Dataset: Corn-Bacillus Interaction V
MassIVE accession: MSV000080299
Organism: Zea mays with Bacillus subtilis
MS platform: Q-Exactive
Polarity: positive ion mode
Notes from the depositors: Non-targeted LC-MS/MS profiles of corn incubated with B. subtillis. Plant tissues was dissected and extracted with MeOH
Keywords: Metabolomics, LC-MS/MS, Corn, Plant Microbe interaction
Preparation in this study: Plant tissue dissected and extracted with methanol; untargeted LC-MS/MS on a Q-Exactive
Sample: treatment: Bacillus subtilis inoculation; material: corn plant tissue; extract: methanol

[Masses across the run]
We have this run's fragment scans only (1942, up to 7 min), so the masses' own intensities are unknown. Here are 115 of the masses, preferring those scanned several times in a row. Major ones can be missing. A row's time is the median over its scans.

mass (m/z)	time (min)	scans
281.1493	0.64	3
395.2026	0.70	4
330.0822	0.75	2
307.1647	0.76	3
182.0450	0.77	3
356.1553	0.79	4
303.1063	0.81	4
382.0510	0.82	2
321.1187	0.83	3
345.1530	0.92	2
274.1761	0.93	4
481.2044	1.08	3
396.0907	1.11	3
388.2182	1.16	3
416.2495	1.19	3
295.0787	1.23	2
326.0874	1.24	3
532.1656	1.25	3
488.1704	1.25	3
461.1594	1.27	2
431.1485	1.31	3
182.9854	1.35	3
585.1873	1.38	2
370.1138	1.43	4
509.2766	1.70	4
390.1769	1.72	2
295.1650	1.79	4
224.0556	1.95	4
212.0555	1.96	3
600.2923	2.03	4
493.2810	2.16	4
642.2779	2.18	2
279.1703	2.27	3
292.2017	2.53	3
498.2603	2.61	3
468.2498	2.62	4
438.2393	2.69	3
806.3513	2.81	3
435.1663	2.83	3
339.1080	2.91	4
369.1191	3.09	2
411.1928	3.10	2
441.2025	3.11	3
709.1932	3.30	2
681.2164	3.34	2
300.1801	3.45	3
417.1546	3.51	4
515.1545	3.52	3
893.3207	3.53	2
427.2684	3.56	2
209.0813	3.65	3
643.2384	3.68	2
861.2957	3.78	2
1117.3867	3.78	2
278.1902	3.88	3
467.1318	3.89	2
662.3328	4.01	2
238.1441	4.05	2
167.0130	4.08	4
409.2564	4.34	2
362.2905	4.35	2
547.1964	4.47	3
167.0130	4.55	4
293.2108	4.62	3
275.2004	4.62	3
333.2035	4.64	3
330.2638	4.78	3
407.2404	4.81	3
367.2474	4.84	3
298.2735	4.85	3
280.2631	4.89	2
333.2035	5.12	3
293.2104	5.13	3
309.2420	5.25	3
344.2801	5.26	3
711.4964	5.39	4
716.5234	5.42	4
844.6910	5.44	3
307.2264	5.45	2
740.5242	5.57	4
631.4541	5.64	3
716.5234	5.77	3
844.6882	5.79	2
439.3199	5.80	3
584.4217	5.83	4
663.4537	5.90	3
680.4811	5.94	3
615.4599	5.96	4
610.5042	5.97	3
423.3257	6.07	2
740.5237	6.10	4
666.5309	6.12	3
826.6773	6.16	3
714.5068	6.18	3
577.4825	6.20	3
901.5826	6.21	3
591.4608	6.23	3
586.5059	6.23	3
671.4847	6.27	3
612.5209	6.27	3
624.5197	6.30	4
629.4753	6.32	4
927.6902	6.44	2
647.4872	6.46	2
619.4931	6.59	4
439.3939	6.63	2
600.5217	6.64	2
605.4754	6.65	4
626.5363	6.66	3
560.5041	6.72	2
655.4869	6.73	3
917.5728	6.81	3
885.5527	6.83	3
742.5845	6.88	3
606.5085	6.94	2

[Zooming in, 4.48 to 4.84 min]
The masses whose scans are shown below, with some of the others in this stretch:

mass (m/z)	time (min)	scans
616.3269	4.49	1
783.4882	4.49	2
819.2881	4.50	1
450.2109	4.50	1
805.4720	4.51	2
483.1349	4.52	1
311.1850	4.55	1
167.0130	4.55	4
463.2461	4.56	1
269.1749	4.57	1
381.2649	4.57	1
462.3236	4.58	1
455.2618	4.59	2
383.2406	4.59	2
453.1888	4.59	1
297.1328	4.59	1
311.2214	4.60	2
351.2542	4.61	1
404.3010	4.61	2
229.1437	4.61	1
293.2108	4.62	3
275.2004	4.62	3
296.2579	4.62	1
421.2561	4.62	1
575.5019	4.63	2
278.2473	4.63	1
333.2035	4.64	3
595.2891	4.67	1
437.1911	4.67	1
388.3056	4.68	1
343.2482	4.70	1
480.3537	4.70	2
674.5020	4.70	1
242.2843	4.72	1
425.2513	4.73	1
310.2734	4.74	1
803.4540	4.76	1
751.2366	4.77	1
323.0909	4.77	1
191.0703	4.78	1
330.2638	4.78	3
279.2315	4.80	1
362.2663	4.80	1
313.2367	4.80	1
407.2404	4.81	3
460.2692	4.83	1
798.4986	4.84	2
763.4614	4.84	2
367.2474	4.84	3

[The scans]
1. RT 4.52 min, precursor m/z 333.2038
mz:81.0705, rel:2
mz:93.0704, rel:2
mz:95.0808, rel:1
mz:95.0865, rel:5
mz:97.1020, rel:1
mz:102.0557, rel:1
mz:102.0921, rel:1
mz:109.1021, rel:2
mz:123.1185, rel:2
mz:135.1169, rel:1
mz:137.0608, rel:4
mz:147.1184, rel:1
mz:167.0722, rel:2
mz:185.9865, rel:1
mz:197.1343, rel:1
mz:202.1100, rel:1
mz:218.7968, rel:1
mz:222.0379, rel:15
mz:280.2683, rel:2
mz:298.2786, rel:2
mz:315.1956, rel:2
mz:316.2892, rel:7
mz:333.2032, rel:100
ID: Best ion formula, uncertain: C18H30NaO4+. A better scan would help confirm this.

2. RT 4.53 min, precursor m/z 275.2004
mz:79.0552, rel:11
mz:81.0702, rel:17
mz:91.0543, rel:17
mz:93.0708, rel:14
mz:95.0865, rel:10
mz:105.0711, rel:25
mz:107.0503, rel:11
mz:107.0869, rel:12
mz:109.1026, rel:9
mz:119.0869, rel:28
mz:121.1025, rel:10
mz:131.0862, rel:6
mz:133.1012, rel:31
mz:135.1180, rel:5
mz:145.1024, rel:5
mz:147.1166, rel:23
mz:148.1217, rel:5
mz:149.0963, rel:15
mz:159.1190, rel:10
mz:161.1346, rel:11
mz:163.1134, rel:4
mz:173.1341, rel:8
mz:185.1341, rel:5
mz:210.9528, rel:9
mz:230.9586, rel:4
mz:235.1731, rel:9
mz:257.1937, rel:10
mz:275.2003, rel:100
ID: The ion is C18H27O2+. A better scan would help confirm this.

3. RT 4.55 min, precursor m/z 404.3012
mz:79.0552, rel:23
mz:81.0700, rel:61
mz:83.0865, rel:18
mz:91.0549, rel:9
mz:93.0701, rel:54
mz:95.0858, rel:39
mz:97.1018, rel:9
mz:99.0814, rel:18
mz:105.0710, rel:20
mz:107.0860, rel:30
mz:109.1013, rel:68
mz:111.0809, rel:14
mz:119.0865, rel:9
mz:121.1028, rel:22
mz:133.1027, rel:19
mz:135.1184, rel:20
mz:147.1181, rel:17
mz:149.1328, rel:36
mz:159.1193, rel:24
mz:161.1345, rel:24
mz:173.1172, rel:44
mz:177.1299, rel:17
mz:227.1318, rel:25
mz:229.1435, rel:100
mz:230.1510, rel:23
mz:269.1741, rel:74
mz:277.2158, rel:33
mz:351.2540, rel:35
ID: C21H42NO6+; most likely C21H38O6 as [M+NH4]+. No structure assigned. A better scan would help confirm this. Estimated probability 0.91.
Fragment ions: m/z 351.2540 C21H35O4+ (2 H2O + NH3 lost); m/z 277.2158 C18H29O2+; m/z 229.1435 C12H21O4+; m/z 173.1172 C9H17O3+; m/z 149.1328 C11H17+; m/z 119.0865 C9H11+; m/z 111.0809 C7H11O+; m/z 109.1013 C8H13+; m/z 107.0860 C8H11+; m/z 99.0814 C6H11O+; m/z 97.1018 C7H13+; m/z 95.0858 C7H11+; m/z 93.0701 C7H9+; m/z 91.0549 C7H7+; m/z 83.0865 C6H11+; m/z 81.0700 C6H9+; m/z 79.0552 C6H7+

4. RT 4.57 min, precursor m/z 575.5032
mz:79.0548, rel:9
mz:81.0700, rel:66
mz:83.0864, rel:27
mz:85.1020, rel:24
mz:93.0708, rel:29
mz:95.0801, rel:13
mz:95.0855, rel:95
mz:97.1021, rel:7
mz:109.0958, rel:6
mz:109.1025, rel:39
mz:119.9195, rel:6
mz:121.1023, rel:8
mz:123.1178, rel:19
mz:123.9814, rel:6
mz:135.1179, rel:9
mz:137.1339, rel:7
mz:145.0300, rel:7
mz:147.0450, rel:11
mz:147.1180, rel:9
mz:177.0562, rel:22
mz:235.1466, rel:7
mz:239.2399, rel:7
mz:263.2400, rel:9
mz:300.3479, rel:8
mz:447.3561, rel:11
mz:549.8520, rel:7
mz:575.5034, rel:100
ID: Best ion formula, uncertain: C37H67O4+. This spectrum alone may not be enough to confirm it. Estimated probability 0.70.
Fragment ions: m/z 575.5034 C37H67O4+ precursor; m/z 147.0450 C9H7O2+; m/z 135.1179 C10H15+; m/z 123.1178 C9H15+; m/z 97.1021 C7H13+; m/z 95.0855 C7H11+; m/z 93.0708 C7H9+; m/z 85.1020 C6H13+; m/z 83.0864 C6H11+; m/z 81.0700 C6H9+; m/z 79.0548 C6H7+

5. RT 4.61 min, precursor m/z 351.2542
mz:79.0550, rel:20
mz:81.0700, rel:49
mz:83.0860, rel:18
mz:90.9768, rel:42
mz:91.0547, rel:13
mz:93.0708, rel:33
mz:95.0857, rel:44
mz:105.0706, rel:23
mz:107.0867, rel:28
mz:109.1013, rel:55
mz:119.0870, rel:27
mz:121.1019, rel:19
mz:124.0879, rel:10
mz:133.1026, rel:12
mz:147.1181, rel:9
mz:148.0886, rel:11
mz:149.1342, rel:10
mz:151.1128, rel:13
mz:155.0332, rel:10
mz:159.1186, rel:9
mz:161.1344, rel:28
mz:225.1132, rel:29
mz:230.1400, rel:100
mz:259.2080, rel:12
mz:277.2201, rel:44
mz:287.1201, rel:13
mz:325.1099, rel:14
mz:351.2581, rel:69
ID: Comes out with scan 3, and together they fit one molecule, C21H38O6, as [M+NH4]+ there and [M+H-2H2O]+ here. That would make the ion C21H35O4+.
Fragment ions: m/z 225.1132 C12H17O4+; m/z 155.0332 C7H7O4+; m/z 151.1128 C10H15O+; m/z 148.0886 C10H12O+•; m/z 121.1019 C9H13+; m/z 109.1013 C8H13+; m/z 105.0706 C8H9+; m/z 95.0857 C7H11+; m/z 93.0708 C7H9+; m/z 91.0547 C7H7+; m/z 83.0860 C6H11+; m/z 81.0700 C6H9+; m/z 79.0550 C6H7+

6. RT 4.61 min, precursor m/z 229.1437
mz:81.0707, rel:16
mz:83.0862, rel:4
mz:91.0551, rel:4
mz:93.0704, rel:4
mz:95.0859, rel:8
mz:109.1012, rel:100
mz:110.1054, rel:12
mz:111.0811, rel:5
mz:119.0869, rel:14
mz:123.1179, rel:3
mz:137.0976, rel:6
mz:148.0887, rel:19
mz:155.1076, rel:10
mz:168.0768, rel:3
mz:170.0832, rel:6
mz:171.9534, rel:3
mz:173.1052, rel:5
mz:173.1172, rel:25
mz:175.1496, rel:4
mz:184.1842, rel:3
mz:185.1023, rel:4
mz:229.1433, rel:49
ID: C12H21O4+; most likely C12H20O4 as [M+H]+. No structure assigned. Estimated probability 0.90.
Fragment ions: m/z 229.1433 C12H21O4+ precursor; m/z 173.1172 C9H17O3+ (C3H4O lost); m/z 155.1076 C9H15O2+ (C3H6O2 lost); m/z 148.0887 C10H12O+•; m/z 111.0811 C7H11O+; m/z 109.1012 C8H13+; m/z 95.0859 C7H11+; m/z 83.0862 C6H11+; m/z 81.0707 C6H9+

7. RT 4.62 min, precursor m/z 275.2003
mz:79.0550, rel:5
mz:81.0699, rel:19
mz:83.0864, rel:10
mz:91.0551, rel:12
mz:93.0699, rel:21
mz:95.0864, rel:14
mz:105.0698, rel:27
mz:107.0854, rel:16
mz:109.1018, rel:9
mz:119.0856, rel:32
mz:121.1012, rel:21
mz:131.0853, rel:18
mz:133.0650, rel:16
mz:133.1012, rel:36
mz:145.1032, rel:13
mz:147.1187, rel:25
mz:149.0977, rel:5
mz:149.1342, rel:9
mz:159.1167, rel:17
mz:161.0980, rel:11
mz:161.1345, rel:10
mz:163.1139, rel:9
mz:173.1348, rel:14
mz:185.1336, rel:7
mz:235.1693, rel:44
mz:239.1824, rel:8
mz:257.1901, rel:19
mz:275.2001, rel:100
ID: The ion is C18H27O2+. Estimated probability 1.00.
Fragment ions: m/z 275.2001 C18H27O2+ precursor; m/z 257.1901 C18H25O+ (H2O lost); m/z 235.1693 C15H23O2+ (C3H4 lost); m/z 185.1336 C14H17+ (C4H10O2 lost); m/z 159.1167 C12H15+; m/z 133.1012 C10H13+; m/z 133.0650 C9H9O+; m/z 131.0853 C10H11+; m/z 121.1012 C9H13+; m/z 119.0856 C9H11+; m/z 109.1018 C8H13+; m/z 107.0854 C8H11+; m/z 105.0698 C8H9+; m/z 95.0864 C7H11+; m/z 93.0699 C7H9+; m/z 91.0551 C7H7+; m/z 83.0864 C6H11+; m/z 81.0699 C6H9+; m/z 79.0550 C6H7+

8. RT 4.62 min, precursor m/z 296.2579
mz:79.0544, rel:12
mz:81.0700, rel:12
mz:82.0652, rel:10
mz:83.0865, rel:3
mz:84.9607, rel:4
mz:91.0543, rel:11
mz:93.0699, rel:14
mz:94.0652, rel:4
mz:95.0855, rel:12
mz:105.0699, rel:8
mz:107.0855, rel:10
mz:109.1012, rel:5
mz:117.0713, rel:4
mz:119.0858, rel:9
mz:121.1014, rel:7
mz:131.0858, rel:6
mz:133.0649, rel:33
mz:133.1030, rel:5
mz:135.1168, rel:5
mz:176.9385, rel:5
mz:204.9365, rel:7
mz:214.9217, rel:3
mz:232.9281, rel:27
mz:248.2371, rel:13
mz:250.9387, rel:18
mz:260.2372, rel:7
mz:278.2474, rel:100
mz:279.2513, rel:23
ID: The ion is C18H34NO2+. Estimated probability 1.00.
Fragment ions: m/z 278.2474 C18H32NO+ (H2O lost); m/z 260.2372 C18H30N+ (2 H2O lost); m/z 248.2371 C17H30N+ (CH4O2 lost); m/z 135.1168 C10H15+; m/z 133.0649 C9H9O+; m/z 131.0858 C10H11+; m/z 121.1014 C9H13+; m/z 119.0858 C9H11+; m/z 109.1012 C8H13+; m/z 107.0855 C8H11+; m/z 105.0699 C8H9+; m/z 95.0855 C7H11+; m/z 94.0652 C6H8N+; m/z 93.0699 C7H9+; m/z 91.0543 C7H7+; m/z 82.0652 C5H8N+; m/z 81.0700 C6H9+; m/z 79.0544 C6H7+

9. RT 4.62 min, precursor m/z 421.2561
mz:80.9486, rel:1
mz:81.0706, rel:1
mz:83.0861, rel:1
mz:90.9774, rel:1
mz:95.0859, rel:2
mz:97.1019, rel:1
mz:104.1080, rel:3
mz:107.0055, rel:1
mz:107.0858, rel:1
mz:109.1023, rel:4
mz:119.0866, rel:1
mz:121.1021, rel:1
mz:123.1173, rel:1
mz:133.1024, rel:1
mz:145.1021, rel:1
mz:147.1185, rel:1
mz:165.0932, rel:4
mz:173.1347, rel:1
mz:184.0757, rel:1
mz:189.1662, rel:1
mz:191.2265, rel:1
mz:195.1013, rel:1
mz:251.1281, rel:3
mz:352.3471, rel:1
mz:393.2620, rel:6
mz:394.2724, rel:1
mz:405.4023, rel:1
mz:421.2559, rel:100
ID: Losses from the precursor: CO to 393.2620. Low-mass fragments fit 145.1021 C11H13+, 123.1173 C9H15+, 121.1021 C9H13+, 107.0858 C8H11+, 104.1080 C5H14NO+, 97.1019 C7H13+, 95.0859 C7H11+, 83.0861 C6H11+, 81.0706 C6H9+. No confident formula. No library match.

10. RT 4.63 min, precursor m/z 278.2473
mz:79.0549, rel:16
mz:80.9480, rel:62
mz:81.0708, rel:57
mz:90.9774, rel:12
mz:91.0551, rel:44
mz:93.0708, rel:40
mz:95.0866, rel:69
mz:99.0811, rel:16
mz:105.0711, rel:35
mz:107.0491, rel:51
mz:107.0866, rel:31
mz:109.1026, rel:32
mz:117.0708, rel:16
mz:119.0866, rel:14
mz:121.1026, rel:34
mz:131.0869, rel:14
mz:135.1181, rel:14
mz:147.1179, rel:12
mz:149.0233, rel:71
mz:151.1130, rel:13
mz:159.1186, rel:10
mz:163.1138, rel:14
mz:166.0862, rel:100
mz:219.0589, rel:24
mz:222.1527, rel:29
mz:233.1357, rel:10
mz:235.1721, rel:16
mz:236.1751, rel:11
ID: Low-mass fragments fit 147.1179 C11H15+, 99.0811 C6H11O+, 93.0708 C7H9+, 91.0551 C7H7+, 81.0708 C6H9+, 79.0549 C6H7+. No confident formula. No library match.

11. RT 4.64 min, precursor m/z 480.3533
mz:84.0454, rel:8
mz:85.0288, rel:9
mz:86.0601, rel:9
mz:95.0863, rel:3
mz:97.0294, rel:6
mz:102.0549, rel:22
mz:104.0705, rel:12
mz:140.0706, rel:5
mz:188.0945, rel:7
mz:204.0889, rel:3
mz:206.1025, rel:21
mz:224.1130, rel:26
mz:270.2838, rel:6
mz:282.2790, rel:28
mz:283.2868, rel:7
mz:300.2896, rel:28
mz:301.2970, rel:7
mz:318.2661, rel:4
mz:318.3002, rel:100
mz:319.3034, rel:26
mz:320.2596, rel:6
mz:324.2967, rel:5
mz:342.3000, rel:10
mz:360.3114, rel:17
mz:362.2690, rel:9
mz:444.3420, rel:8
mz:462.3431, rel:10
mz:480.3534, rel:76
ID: A weak lead: HexSPB 18:0;O3, C24H49NO8, [M+H]+. Estimated probability 0.51.
Fragment ions: m/z 480.3534 C24H50NO8+ precursor; m/z 462.3431 C24H48NO7+ (H2O lost); m/z 362.2690 C22H36NO3+; m/z 360.3114 C20H42NO4+; m/z 342.3000 C20H40NO3+; m/z 318.3002 C18H40NO3+; m/z 300.2896 C18H38NO2+; m/z 282.2790 C18H36NO+; m/z 224.1130 C8H18NO6+; m/z 206.1025 C8H16NO5+; m/z 140.0706 C7H10NO2+; m/z 104.0705 C4H10NO2+; m/z 102.0549 C4H8NO2+; m/z 97.0294 C5H5O2+; m/z 86.0601 C4H8NO+; m/z 85.0288 C4H5O2+; m/z 84.0454 C4H6NO+

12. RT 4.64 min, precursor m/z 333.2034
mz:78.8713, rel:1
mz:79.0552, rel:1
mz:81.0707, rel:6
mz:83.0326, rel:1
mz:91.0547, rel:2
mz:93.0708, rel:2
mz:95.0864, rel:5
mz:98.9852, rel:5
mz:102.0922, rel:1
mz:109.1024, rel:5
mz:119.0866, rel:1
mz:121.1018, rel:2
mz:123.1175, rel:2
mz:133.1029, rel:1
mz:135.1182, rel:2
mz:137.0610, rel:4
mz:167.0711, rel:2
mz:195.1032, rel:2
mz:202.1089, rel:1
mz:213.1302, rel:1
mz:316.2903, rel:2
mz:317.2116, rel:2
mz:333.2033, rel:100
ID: Best ion formula, uncertain: C18H30NaO4+. A better scan would help confirm this.

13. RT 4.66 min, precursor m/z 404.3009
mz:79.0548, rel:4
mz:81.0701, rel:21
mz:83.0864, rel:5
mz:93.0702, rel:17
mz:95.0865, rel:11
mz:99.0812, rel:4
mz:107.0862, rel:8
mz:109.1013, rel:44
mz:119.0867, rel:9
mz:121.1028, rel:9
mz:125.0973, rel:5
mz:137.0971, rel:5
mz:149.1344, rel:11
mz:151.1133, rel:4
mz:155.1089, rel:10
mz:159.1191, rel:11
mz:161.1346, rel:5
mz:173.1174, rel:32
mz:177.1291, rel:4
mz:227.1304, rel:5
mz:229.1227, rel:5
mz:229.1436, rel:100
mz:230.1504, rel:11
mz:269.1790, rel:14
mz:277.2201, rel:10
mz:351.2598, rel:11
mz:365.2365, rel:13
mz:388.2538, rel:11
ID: C21H42NO6+; most likely C21H38O6 as [M+NH4]+. No structure assigned. Estimated probability 0.95.
Fragment ions: m/z 229.1436 C12H21O4+; m/z 173.1174 C9H17O3+; m/z 137.0971 C9H13O+; m/z 109.1013 C8H13+; m/z 107.0862 C8H11+; m/z 99.0812 C6H11O+; m/z 95.0865 C7H11+; m/z 93.0702 C7H9+; m/z 83.0864 C6H11+; m/z 81.0701 C6H9+; m/z 79.0548 C6H7+

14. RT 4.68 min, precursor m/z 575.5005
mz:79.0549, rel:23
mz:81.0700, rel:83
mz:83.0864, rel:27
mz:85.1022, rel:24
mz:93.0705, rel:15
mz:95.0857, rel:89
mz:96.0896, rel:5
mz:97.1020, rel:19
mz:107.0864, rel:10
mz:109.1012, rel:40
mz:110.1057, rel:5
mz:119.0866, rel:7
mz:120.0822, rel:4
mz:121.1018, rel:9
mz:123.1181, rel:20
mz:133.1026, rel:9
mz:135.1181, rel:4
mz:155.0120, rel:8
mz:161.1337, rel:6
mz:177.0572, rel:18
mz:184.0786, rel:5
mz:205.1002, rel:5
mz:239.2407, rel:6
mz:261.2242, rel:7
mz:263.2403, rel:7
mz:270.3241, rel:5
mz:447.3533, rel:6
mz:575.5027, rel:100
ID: Low-mass fragments fit 121.1018 C9H13+, 109.1012 C8H13+, 107.0864 C8H11+, 97.1020 C7H13+, 95.0857 C7H11+, 93.0705 C7H9+, 83.0864 C6H11+, 81.0700 C6H9+, 79.0549 C6H7+. Formula candidates: C32H67N2O6+, score 0.10. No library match.

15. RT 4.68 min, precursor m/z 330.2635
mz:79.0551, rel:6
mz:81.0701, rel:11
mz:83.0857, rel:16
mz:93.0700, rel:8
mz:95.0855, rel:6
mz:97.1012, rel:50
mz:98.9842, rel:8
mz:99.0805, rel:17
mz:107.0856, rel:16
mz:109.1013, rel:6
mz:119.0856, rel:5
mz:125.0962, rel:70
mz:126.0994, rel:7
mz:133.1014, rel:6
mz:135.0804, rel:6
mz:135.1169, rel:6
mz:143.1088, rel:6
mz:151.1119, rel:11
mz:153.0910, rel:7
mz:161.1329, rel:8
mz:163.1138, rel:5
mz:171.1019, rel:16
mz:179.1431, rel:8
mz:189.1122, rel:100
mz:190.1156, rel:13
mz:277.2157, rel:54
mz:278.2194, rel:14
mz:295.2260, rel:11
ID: C18H36NO4+; most likely C18H32O4 as [M+NH4]+. No structure assigned. Estimated probability 0.98. Class: Fatty Acyls.
Fragment ions: m/z 295.2260 C18H31O3+ (H2O + NH3 lost); m/z 277.2157 C18H29O2+ (2 H2O + NH3 lost); m/z 189.1122 C9H17O4+; m/z 179.1431 C12H19O+; m/z 171.1019 C9H15O3+; m/z 161.1329 C12H17+; m/z 153.0910 C9H13O2+; m/z 151.1119 C10H15O+; m/z 135.1169 C10H15+; m/z 135.0804 C9H11O+; m/z 133.1014 C10H13+; m/z 125.0962 C8H13O+; m/z 119.0856 C9H11+; m/z 109.1013 C8H13+; m/z 107.0856 C8H11+; m/z 99.0805 C6H11O+; m/z 97.1012 C7H13+; m/z 95.0855 C7H11+; m/z 93.0700 C7H9+; m/z 83.0857 C6H11+; m/z 81.0701 C6H9+; m/z 79.0551 C6H7+

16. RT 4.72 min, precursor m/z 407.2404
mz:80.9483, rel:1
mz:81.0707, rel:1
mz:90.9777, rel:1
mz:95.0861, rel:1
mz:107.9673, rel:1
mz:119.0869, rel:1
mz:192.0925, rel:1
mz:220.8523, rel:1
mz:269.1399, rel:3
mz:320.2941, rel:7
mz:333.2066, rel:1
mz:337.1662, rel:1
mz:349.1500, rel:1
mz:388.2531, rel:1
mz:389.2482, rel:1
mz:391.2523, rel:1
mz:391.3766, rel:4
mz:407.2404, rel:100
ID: Best ion formula, uncertain: C21H36NaO6+. A better scan would help confirm this.

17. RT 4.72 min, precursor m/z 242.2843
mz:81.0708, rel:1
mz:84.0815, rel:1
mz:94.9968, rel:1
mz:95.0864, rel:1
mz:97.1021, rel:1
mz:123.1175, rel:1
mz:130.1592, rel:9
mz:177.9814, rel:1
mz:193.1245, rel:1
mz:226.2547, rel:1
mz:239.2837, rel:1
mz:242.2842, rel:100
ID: The ion is C16H36N+. Estimated probability 1.00. Class: Organonitrogen compounds.
Fragment ions: m/z 242.2842 C16H36N+ precursor; m/z 130.1592 C8H20N+; m/z 97.1021 C7H13+

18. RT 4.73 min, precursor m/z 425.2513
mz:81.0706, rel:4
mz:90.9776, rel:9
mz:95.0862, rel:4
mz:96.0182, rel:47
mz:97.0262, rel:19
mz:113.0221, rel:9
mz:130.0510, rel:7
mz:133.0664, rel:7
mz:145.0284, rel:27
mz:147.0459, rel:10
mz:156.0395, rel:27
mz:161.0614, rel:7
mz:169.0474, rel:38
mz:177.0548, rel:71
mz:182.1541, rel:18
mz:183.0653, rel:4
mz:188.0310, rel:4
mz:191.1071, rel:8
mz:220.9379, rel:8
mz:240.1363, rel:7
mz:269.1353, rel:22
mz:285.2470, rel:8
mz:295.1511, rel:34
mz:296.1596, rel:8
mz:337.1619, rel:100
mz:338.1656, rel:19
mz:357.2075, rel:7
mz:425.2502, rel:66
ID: C21H38NaO7+; most likely C21H38O7 as [M+Na]+. No structure assigned. A better scan would help confirm this. Estimated probability 0.83.
Fragment ions: m/z 425.2502 C21H38NaO7+ precursor; m/z 337.1619 C16H26NaO6+ (C5H12O lost); m/z 295.1511 C14H24NaO5+; m/z 269.1353 C12H22NaO5+; m/z 191.1071 C12H15O2+; m/z 183.0653 C9H11O4+; m/z 177.0548 C10H9O3+; m/z 169.0474 C6H10NaO4+; m/z 145.0284 C9H5O2+; m/z 97.0262 C3H6NaO2+; m/z 81.0706 C6H9+

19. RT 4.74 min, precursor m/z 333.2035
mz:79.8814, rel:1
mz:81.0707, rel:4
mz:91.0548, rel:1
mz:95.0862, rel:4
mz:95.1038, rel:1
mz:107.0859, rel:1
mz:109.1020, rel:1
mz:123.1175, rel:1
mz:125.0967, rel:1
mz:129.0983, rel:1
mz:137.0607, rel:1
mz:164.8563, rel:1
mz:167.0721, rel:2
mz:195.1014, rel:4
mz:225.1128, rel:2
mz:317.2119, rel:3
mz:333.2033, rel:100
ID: Best ion formula, uncertain: C18H30NaO4+. Estimated probability 0.61.
Fragment ions: m/z 333.2033 C18H30NaO4+ precursor; m/z 225.1128 C12H17O4+; m/z 195.1014 C11H15O3+; m/z 137.0607 C8H9O2+; m/z 125.0967 C8H13O+; m/z 123.1175 C9H15+; m/z 109.1020 C8H13+; m/z 107.0859 C8H11+; m/z 95.0862 C7H11+; m/z 91.0548 C7H7+; m/z 81.0707 C6H9+

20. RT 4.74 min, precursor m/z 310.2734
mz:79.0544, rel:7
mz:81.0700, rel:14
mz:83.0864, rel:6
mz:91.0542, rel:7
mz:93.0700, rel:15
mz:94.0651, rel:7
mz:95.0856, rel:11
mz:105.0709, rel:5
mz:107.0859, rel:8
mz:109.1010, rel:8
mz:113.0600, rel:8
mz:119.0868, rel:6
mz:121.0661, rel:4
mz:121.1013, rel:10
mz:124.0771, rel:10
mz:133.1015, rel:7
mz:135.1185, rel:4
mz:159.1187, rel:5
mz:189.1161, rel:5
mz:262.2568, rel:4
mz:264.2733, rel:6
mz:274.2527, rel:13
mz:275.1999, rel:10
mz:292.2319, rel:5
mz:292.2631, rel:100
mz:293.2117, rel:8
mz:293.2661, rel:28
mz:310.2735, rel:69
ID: The ion is C19H36NO2+. Estimated probability 0.99.
Fragment ions: m/z 310.2735 C19H36NO2+ precursor; m/z 292.2631 C19H34NO+ (H2O lost); m/z 274.2527 C19H32N+ (2 H2O lost); m/z 133.1015 C10H13+; m/z 121.1013 C9H13+; m/z 113.0600 C6H9O2+; m/z 109.1010 C8H13+; m/z 107.0859 C8H11+; m/z 105.0709 C8H9+; m/z 95.0856 C7H11+; m/z 94.0651 C6H8N+; m/z 93.0700 C7H9+; m/z 91.0542 C7H7+; m/z 83.0864 C6H11+; m/z 81.0700 C6H9+; m/z 79.0544 C6H7+

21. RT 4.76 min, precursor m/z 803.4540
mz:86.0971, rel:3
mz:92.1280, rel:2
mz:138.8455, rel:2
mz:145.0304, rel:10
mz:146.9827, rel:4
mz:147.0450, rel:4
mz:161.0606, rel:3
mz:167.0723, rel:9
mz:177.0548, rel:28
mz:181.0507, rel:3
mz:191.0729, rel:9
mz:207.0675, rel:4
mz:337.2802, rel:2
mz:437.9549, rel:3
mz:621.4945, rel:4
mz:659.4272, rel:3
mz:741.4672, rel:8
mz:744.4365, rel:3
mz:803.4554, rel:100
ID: Best ion formula, uncertain: C42H68NaO13+. A better scan would help confirm this.

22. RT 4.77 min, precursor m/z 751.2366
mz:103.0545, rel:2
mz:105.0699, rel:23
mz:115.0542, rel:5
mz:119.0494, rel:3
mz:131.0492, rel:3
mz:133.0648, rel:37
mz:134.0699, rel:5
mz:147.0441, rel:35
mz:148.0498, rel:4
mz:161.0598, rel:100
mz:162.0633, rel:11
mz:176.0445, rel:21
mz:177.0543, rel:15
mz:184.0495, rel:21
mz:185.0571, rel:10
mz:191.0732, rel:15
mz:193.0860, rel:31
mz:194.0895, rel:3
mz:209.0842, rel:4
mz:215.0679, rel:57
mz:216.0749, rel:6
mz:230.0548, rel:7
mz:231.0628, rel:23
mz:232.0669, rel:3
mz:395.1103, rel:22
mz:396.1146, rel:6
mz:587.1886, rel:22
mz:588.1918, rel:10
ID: C40H40NaO13+; most likely C40H40O13 as [M+Na]+. No structure assigned. Estimated probability 0.94.
Fragment ions: m/z 395.1103 C20H20NaO7+; m/z 231.0628 C11H12NaO4+; m/z 215.0679 C11H12NaO3+; m/z 193.0860 C11H13O3+; m/z 185.0571 C10H10NaO2+; m/z 184.0495 C10H9NaO2+•; m/z 177.0543 C10H9O3+; m/z 176.0445 C8H9NaO3+•; m/z 161.0598 C10H9O2+; m/z 147.0441 C9H7O2+; m/z 133.0648 C9H9O+; m/z 115.0542 C9H7+; m/z 105.0699 C8H9+

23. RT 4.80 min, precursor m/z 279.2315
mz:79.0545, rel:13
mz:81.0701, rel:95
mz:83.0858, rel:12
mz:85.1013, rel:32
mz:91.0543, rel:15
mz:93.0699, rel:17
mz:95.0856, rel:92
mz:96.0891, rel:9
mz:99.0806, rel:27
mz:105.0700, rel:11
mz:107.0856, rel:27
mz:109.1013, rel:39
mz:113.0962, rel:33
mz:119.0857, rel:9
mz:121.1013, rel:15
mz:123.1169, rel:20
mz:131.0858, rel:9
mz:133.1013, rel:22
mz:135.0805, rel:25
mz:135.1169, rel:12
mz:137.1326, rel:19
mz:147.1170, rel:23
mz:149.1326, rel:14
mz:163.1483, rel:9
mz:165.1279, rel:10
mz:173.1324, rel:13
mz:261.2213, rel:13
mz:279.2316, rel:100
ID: The ion is C18H31O2+. Estimated probability 1.00. Class: Fatty Acyls.
Fragment ions: m/z 279.2316 C18H31O2+ precursor; m/z 261.2213 C18H29O+ (H2O lost); m/z 165.1279 C11H17O+; m/z 163.1483 C12H19+; m/z 149.1326 C11H17+; m/z 147.1170 C11H15+; m/z 137.1326 C10H17+; m/z 135.1169 C10H15+; m/z 135.0805 C9H11O+; m/z 133.1013 C10H13+; m/z 131.0858 C10H11+; m/z 123.1169 C9H15+; m/z 121.1013 C9H13+; m/z 119.0857 C9H11+; m/z 113.0962 C7H13O+; m/z 109.1013 C8H13+; m/z 107.0856 C8H11+; m/z 105.0700 C8H9+; m/z 99.0806 C6H11O+; m/z 95.0856 C7H11+; m/z 93.0699 C7H9+; m/z 91.0543 C7H7+; m/z 85.1013 C6H13+; m/z 83.0858 C6H11+; m/z 81.0701 C6H9+; m/z 79.0545 C6H7+

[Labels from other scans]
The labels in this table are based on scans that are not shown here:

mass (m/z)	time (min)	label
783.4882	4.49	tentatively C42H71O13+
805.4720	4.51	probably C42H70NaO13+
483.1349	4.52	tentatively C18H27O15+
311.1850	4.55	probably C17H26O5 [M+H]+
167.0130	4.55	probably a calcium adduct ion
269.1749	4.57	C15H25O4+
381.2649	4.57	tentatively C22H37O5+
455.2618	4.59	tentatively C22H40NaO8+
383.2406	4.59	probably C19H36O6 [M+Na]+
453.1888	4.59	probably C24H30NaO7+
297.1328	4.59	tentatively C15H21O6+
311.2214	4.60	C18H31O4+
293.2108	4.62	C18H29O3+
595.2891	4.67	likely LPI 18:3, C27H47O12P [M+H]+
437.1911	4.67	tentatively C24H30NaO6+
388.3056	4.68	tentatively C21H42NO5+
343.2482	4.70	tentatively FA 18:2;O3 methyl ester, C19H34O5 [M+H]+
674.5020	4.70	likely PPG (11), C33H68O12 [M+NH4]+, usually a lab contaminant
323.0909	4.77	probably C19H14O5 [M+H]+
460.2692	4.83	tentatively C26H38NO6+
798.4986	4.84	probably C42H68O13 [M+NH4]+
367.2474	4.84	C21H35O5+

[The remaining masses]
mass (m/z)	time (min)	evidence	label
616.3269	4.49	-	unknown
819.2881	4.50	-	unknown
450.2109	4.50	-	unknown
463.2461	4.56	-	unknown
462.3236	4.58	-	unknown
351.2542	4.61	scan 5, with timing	probably [M+H-2H2O]+ of the molecule that gives 404.3010 (C21H38O6)
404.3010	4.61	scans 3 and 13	probably C21H38O6 [M+NH4]+
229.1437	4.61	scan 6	probably C12H20O4 [M+H]+
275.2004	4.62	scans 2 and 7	probably C18H27O2+
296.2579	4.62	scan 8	C18H34NO2+
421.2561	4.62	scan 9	unknown
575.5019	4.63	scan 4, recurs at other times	tentatively C37H67O4+ (perhaps background, or a peak's tail)
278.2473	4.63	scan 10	unknown
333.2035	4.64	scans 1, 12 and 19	tentatively C18H30NaO4+
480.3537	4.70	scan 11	tentatively HexSPB 18:0;O3, C24H49NO8 [M+H]+
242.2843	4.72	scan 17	C16H36N+
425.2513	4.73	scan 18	probably C21H38O7 [M+Na]+
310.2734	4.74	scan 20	C19H36NO2+
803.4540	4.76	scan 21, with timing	probably [M+Na]+ of the molecule that gives 798.4986 (C42H68O13)
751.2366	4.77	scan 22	probably C40H40O13 [M+Na]+
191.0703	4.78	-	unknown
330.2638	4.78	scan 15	probably C18H32O4 [M+NH4]+
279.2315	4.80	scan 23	C18H31O2+
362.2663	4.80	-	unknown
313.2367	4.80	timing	probably [M+H]+ of the molecule that gives 330.2638 (C18H32O4)
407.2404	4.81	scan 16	tentatively C21H36NaO6+
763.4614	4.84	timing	probably [M+H-H2O]+ of the molecule that gives 798.4986 (C42H68O13)

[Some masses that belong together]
- At 4.61 min, 2 masses probably come from one molecule, C21H38O6: 404.3010 [M+NH4]+ and 351.2542 [M+H-2H2O]+.
- At 4.78 min, 2 masses probably come from one molecule, C18H32O4: 330.2638 [M+NH4]+ and 313.2367 [M+H]+.
- At 4.84 min, 3 masses probably come from one molecule, C42H68O13: 798.4986 [M+NH4]+, 803.4540 [M+Na]+ and 763.4614 [M+H-H2O]+.